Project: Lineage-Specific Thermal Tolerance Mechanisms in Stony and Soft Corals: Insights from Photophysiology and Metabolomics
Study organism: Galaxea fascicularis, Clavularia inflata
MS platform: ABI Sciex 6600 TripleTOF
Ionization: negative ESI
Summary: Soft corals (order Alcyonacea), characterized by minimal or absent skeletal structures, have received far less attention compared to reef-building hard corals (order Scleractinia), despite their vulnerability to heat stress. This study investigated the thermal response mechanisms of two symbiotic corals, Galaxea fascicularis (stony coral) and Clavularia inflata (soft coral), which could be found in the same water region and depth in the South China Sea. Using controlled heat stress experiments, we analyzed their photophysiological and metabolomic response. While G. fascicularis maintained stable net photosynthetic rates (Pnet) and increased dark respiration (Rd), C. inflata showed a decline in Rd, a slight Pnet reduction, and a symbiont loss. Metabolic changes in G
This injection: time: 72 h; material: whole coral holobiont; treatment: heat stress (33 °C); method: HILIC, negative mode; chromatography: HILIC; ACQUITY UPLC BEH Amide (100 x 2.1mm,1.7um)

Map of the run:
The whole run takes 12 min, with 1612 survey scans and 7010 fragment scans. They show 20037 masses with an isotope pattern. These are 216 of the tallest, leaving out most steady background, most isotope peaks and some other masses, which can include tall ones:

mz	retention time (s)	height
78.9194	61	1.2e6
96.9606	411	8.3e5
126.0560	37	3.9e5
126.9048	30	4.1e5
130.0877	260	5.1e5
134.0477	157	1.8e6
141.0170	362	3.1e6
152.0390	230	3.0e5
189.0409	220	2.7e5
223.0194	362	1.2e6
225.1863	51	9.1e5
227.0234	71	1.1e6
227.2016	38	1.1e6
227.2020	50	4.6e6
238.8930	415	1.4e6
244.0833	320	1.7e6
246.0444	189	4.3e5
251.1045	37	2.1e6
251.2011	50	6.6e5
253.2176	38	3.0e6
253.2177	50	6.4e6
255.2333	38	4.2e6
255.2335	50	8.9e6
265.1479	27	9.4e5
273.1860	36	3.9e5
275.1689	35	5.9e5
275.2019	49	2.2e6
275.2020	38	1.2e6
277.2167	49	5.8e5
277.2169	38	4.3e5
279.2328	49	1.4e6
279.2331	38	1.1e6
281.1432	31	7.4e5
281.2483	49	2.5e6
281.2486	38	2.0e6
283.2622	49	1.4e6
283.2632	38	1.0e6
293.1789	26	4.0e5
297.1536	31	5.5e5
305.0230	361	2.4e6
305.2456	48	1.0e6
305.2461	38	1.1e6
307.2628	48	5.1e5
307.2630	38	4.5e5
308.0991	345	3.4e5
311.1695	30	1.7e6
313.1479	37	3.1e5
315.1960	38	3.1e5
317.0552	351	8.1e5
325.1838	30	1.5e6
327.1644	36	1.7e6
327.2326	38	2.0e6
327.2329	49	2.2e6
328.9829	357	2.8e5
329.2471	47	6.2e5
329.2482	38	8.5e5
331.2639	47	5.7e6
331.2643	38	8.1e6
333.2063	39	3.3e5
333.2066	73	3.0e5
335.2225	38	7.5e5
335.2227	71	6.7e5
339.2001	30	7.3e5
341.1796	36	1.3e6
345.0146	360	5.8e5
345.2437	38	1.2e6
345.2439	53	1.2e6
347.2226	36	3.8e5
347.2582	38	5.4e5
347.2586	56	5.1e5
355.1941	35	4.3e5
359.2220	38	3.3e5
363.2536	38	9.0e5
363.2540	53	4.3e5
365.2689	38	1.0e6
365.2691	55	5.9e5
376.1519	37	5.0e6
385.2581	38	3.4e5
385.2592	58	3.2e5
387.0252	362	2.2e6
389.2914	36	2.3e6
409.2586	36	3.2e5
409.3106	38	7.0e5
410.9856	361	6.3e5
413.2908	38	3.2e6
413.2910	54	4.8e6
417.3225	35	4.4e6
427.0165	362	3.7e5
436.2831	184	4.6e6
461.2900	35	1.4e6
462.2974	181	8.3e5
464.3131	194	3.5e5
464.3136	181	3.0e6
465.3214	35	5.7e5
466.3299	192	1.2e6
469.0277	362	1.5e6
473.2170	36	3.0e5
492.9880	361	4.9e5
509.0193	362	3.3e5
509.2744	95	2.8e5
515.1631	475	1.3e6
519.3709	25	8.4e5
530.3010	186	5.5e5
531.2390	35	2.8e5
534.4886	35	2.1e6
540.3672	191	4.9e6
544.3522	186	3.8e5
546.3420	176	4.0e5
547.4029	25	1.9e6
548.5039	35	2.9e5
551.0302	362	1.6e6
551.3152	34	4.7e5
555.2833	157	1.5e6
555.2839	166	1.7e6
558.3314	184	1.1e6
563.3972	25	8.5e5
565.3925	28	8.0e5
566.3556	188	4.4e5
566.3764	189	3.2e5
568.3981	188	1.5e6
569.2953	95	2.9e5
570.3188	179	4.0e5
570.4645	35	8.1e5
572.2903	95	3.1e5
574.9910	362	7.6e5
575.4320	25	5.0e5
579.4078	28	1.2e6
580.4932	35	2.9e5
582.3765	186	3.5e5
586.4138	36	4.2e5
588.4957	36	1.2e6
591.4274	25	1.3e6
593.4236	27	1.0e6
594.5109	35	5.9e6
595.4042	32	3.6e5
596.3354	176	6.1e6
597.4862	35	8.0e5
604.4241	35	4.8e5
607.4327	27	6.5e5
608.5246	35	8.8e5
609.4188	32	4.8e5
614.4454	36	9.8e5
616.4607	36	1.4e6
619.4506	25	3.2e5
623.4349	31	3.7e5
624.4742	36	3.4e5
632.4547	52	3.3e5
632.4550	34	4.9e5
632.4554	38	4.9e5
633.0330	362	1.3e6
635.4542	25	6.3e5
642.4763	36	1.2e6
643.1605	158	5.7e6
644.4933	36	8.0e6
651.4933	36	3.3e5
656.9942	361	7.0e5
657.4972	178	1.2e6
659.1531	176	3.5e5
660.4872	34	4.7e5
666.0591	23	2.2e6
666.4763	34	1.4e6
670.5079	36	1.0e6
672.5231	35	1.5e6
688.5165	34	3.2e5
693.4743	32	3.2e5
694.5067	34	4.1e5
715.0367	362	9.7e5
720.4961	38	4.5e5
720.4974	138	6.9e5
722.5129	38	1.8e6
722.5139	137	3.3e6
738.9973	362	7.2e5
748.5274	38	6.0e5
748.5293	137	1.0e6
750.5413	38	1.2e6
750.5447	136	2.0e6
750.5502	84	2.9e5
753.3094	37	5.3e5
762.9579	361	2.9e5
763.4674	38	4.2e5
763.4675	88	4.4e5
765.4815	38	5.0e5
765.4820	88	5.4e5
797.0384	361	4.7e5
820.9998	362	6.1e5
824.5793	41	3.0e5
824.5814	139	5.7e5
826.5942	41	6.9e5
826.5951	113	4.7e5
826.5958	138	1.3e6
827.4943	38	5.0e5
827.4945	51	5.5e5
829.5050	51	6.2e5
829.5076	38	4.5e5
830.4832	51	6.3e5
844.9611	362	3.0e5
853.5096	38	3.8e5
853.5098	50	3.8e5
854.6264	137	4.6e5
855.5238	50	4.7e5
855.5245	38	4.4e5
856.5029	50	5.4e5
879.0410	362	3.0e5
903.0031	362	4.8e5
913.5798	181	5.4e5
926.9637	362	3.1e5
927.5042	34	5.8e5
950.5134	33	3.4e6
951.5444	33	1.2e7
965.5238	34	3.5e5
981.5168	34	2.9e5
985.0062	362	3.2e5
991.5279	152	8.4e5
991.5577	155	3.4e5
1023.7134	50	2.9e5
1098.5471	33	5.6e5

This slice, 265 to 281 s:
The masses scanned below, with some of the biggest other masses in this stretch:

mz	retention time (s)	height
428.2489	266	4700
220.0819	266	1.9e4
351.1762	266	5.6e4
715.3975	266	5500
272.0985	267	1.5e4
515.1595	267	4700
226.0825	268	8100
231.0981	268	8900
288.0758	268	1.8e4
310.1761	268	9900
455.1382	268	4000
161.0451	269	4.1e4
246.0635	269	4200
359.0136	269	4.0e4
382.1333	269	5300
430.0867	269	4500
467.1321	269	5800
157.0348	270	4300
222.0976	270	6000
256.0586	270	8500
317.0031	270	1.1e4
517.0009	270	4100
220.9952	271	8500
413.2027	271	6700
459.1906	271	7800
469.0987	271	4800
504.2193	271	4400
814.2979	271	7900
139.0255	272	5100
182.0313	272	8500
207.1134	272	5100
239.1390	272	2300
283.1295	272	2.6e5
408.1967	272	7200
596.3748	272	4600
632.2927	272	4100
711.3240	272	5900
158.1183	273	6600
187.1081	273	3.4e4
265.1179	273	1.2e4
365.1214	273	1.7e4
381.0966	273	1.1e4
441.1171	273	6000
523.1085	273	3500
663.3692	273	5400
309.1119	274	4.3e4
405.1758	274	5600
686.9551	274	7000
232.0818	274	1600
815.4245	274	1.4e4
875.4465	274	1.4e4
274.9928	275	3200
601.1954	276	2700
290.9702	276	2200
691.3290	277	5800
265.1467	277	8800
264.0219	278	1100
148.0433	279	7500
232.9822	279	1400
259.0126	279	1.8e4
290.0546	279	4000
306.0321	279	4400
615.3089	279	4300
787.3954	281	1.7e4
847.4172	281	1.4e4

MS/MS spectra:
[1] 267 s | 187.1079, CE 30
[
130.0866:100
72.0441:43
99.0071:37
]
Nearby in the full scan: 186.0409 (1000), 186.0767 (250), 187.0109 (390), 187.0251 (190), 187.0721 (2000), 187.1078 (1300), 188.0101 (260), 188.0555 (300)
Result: Likely formula C8H16N2O3 ([M-H]-, ion C8H15N2O3-). A better scan would help confirm this. (p = 0.89) The spectrum may be mixed.
Ranked candidates for C8H16N2O3 [M-H]-: Gly-Ile, CCC(C)C(NC(=O)CN)C(=O)O 34%; Gly-Leu, CC(C)CC(NC(=O)CN)C(=O)O 9%; none of these 57%
Assigned peaks: m/z 130.0866 C6H12NO2- loss of C2H3NO

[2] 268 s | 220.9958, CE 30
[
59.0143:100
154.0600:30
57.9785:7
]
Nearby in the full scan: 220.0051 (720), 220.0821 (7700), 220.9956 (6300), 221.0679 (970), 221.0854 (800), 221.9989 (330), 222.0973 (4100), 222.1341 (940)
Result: Low-mass fragments fit 59.0143 C2H3O2-. Ranked ion formulas (unconfirmed): C5H6N2O6P- 0.12.

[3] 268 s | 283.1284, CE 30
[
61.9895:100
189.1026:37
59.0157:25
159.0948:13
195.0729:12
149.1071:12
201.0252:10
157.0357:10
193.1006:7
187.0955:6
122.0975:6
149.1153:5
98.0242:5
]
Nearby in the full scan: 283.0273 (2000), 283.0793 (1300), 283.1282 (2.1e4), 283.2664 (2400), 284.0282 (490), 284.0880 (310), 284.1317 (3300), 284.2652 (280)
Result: Low-mass fragments fit 122.0975 C8H12N-, 98.0242 C4H4NO2-. Ranked ion formulas (unconfirmed): C13H19N2O5- 0.26.

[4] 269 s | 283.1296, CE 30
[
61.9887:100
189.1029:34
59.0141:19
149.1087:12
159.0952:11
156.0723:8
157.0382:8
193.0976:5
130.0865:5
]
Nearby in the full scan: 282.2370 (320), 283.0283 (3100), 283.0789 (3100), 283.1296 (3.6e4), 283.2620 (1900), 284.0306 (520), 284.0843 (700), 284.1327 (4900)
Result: Ranked ion formulas (unconfirmed): C13H19N2O5- 0.71. Assuming C13H19N2O5-: assigned product ions: 193.0976 C10H13N2O2-, 189.1029 C11H13N2O-, 149.1087 C9H13N2-, 130.0865 C6H12NO2-, 59.0141 C2H3O2-.

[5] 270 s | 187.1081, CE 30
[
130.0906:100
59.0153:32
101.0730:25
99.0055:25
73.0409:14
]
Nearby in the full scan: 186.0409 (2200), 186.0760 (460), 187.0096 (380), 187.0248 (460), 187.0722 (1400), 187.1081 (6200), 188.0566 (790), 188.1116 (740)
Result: Likely formula C8H16N2O3 ([M-H]-, ion C8H15N2O3-). Much of the strong signal is not assigned to this ion.

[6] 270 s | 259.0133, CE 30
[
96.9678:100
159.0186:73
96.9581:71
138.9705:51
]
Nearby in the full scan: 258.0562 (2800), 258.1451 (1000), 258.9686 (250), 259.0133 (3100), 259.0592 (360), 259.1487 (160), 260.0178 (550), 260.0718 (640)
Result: The ion is C6H11O9S-. A better scan would help confirm this. Much of the strong signal is not assigned to this ion.

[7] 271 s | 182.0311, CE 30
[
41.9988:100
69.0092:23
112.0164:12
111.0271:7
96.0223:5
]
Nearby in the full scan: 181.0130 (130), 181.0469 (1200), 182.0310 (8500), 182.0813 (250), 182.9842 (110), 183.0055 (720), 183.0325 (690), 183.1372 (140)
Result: Likely formula C5H5N5O3 ([M-H]-, ion C5H4N5O3-). (p = 0.99).
Ranked candidates for C5H5N5O3 [M-H]-: Spiroiminodihydantoin, NC1=NC2(NC(=O)NC2=O)C(=O)N1 23%; 5-amino-3,7-dihydropurine-2,6,8-trione, NC12NC(=O)N=C1NC(=O)NC2=O 12%; 2-amino-4-hydroxy-1,9-dihydropurine-6,8-dione, NC1=NC2(O)NC(=O)N=C2C(=O)N1 5%; none of these 60%
Assigned peaks: m/z 69.0092 C2HN2O-; m/z 41.9988 CNO-

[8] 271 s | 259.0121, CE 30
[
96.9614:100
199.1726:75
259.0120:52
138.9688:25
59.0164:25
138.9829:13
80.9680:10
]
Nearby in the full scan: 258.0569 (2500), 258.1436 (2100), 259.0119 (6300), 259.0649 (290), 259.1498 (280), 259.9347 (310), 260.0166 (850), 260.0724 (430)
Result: Best ion formula, uncertain: C6H11O9S-. A better scan would help confirm this.

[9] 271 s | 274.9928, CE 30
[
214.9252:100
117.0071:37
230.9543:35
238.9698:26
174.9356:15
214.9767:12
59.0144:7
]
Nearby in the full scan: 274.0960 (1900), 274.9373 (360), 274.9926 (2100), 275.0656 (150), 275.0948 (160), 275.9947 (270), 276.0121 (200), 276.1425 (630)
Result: Reads as inorganic or metal-containing ion. A better scan would help confirm this. (p = 0.78)

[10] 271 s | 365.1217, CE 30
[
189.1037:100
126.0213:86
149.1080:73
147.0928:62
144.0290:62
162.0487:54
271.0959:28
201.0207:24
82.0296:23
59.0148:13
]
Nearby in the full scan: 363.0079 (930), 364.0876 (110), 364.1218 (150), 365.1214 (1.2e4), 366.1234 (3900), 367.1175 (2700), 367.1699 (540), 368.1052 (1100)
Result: Low-mass fragments fit 149.1080 C9H13N2-, 82.0296 C4H4NO-, 59.0148 C2H3O2-.

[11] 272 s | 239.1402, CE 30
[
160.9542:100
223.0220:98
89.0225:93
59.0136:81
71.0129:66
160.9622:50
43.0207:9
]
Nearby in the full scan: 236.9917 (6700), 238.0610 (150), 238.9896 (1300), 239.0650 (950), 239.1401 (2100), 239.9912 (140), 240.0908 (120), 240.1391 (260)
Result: Low-mass fragments fit 71.0129 C3H3O2-, 59.0136 C2H3O2-. The spectrum may be mixed.

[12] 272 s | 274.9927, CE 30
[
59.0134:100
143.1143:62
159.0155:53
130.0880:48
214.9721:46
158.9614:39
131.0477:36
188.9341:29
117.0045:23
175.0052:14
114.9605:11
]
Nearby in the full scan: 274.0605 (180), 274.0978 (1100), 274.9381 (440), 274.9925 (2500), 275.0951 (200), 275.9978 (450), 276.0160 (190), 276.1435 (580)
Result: Reads as inorganic or metal-containing ion. A better scan would help confirm this. (p = 0.78)

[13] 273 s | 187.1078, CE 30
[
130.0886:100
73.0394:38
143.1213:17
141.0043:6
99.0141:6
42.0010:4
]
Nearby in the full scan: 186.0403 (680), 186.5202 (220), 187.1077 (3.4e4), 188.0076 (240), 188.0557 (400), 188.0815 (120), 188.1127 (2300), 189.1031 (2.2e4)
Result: The ion is C8H15N2O3-. A better scan would help confirm this.

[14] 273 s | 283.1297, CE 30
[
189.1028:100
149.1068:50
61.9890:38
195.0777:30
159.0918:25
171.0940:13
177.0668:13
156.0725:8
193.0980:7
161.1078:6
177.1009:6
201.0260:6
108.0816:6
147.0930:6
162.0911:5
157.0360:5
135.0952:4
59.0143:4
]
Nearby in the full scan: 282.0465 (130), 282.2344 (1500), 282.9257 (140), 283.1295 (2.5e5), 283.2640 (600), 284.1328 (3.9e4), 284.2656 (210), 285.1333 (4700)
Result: Ranked ion formulas (unconfirmed): C13H19N2O5- 0.73. Assuming C13H19N2O5-: fragments: 195.0777 C9H11N2O3-, 193.0980 C10H13N2O2-, 189.1028 C11H13N2O-, 177.0668 C9H9N2O2-, 161.1078 C10H13N2-, 159.0918 C10H11N2-, 147.0930 C9H11N2-, 108.0816 C7H10N-, 59.0143 C2H3O2-.

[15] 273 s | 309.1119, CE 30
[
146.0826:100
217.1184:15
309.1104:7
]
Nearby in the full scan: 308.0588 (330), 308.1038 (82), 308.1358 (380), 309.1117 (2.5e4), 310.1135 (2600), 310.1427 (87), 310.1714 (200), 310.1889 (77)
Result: Likely formula C11H22N2O6S ([M-H]-, ion C11H21N2O6S-). (p = 0.92). Class: Carboxylic acids and derivatives. A better scan would help confirm this.
Ranked candidates for C11H22N2O6S [M-H]-: CC(C)(CO)C(O)C(=O)NCCC(=O)NCCS(=O)O (in silico) 20%; none of these 80%
Assigned peaks: m/z 309.1104 C11H21N2O6S- (precursor); m/z 217.1184 C9H17N2O4- loss of C2H4O2S; m/z 146.0826 C6H12NO3-

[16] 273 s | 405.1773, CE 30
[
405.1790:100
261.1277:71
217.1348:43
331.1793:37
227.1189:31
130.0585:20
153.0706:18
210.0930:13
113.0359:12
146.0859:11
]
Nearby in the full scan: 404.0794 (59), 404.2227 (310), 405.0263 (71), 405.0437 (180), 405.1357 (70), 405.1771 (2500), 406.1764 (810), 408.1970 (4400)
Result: Likely formula C19H26N4O6 ([M-H]-, ion C19H25N4O6-). (p = 0.82).
Ranked candidates for C19H26N4O6 [M-H]-: NC(CO)C(=O)NCC(=O)N1CCCC1C(=O)NC(Cc1ccccc1)C(=O)O (in silico) 16%; none of these 84%
Assigned peaks: m/z 405.1790 C19H25N4O6- (precursor); m/z 261.1277 C17H15N3-•; m/z 227.1189 C14H15N2O-; m/z 217.1348 C13H17N2O-; m/z 210.0930 C14H12NO-; m/z 153.0706 C12H9-; m/z 146.0859 C9H10N2-•; m/z 113.0359 C4H5N2O2-

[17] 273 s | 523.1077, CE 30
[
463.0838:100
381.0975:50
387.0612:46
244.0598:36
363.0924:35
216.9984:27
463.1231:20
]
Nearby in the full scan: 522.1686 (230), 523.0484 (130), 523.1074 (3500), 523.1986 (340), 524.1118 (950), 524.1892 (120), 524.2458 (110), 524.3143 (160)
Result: Best ion formula, uncertain: C23H23O14-.

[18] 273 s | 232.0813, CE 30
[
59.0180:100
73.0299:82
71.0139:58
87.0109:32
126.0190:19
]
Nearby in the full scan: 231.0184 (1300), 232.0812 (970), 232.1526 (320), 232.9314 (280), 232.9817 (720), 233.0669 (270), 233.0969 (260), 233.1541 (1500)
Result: Best ion formula, uncertain: C9H14NO6-. A better scan would help confirm this. (p = 0.70).
Assigned peaks: m/z 126.0190 C5H4NO3-; m/z 73.0299 C3H5O2-; m/z 71.0139 C3H3O2-

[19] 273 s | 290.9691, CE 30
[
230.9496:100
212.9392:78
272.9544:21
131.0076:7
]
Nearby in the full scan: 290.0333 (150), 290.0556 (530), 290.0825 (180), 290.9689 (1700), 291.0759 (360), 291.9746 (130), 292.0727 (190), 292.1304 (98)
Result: Reads as inorganic or metal-containing ion. A better scan would help confirm this. (p = 0.78)

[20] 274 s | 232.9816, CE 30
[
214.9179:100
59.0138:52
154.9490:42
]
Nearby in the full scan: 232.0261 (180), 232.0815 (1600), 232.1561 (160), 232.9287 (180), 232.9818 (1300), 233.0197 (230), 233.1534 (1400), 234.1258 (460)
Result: Reads as inorganic or metal-containing ion. A better scan would help confirm this. (p = 0.78) The spectrum may be mixed.

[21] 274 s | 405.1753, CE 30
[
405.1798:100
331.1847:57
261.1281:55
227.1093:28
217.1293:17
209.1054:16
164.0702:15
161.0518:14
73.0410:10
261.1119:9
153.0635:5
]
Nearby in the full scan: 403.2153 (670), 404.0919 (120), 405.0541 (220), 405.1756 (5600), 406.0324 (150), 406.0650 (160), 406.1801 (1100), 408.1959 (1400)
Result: Likely formula C19H26N4O6 ([M-H]-, ion C19H25N4O6-). A better scan would help confirm this. (p = 0.77).
Ranked candidates for C19H26N4O6 [M-H]-: NC(CO)C(=O)NCC(=O)N1CCCC1C(=O)NC(Cc1ccccc1)C(=O)O (in silico) 11%; none of these 89%
Assigned peaks: m/z 405.1798 C19H25N4O6- (precursor); m/z 261.1281 C17H15N3-•; m/z 227.1093 C15H15O2-; m/z 217.1293 C8H17N4O3-; m/z 73.0410 C2H5N2O-

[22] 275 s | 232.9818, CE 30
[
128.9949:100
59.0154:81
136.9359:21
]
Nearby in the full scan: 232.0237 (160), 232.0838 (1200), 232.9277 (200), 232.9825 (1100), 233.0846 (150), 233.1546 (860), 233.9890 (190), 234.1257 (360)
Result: Reads as inorganic or metal-containing ion. A better scan would help confirm this. (p = 0.78) The spectrum may be mixed.

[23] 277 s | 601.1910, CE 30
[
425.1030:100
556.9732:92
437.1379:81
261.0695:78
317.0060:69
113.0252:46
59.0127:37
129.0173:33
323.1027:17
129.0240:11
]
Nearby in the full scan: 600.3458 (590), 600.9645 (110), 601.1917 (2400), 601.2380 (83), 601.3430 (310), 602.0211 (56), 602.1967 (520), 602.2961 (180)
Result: Low-mass fragments fit 113.0252 C5H5O3-, 59.0127 C2H3O2-.

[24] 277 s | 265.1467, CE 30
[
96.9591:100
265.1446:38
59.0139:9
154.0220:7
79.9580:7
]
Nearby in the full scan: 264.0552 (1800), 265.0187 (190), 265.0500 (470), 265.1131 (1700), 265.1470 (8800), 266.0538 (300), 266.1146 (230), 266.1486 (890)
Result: Likely Dodecyl sulfate, CCCCCCCCCCCCOS(=O)(=O)O or a close isomer (C12H26O4S, [M-H]-). (p = 0.71).
Ranked candidates for C12H26O4S [M-H]-: Dodecyl sulfate, CCCCCCCCCCCCOS(=O)(=O)O 47%; none of these 53%
Assigned peaks: m/z 96.9591 HO4S-; m/z 59.0139 C2H3O2-

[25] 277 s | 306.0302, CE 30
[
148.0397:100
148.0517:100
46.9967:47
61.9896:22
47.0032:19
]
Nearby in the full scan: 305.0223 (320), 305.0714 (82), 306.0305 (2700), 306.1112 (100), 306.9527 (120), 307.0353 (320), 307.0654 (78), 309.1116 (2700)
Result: Best ion formula, uncertain: C10H12NO8S-. Another ion of the same compound would help confirm this. (p = 0.64).
Assigned peaks: m/z 148.0397 C8H6NO2-; m/z 46.9967 CH3S-

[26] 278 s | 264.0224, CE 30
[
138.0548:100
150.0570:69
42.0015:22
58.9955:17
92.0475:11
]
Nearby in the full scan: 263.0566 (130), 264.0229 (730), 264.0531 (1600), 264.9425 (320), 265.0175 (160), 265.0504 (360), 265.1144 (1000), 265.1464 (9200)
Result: Unassigned. The spectrum may be mixed.

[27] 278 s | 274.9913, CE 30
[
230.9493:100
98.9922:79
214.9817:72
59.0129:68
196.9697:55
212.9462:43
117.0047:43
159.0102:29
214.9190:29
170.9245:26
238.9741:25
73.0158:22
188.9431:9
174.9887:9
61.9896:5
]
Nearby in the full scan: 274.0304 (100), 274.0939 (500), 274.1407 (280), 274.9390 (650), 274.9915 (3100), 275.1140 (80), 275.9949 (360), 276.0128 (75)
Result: Reads as inorganic or metal-containing ion. A better scan would help confirm this. (p = 0.78)

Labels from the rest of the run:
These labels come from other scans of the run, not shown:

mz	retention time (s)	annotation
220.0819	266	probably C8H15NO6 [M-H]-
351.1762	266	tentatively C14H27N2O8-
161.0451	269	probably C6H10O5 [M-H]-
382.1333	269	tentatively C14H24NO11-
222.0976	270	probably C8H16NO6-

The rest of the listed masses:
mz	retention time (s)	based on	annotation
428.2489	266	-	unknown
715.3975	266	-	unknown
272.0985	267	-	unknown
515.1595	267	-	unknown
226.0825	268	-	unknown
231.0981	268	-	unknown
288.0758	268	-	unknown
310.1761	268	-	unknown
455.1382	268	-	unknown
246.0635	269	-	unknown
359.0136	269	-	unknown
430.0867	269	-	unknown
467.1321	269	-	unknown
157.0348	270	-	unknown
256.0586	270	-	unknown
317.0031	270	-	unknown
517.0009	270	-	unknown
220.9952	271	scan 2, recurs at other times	unknown (perhaps background, or a peak's tail)
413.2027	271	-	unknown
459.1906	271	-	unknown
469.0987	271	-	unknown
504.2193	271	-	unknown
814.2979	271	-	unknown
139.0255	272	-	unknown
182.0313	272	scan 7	probably C5H5N5O3 [M-H]-
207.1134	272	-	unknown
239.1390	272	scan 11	unknown
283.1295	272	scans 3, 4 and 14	unknown
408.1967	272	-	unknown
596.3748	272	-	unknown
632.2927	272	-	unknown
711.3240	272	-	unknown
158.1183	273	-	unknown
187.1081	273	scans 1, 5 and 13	probably C8H16N2O3 [M-H]- (the spectrum may be mixed)
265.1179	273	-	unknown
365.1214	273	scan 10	unknown
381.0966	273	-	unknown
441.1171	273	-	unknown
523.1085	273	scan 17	tentatively C23H23O14-
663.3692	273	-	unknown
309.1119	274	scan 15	probably C11H22N2O6S [M-H]-
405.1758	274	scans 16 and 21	probably C19H26N4O6 [M-H]-
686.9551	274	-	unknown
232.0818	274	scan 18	tentatively C9H14NO6-
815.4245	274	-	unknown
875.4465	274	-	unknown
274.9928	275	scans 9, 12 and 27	probably an inorganic or metal-containing ion
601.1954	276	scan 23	unknown
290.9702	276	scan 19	probably an inorganic or metal-containing ion
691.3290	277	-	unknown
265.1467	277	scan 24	likely Dodecyl sulfate or an isomer, C12H26O4S [M-H]-, usually a lab contaminant
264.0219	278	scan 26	unknown
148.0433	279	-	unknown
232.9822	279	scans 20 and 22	probably an inorganic or metal-containing ion
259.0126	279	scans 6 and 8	probably C6H11O9S- (the spectrum may be mixed)
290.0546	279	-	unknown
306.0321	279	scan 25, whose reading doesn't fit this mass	unknown
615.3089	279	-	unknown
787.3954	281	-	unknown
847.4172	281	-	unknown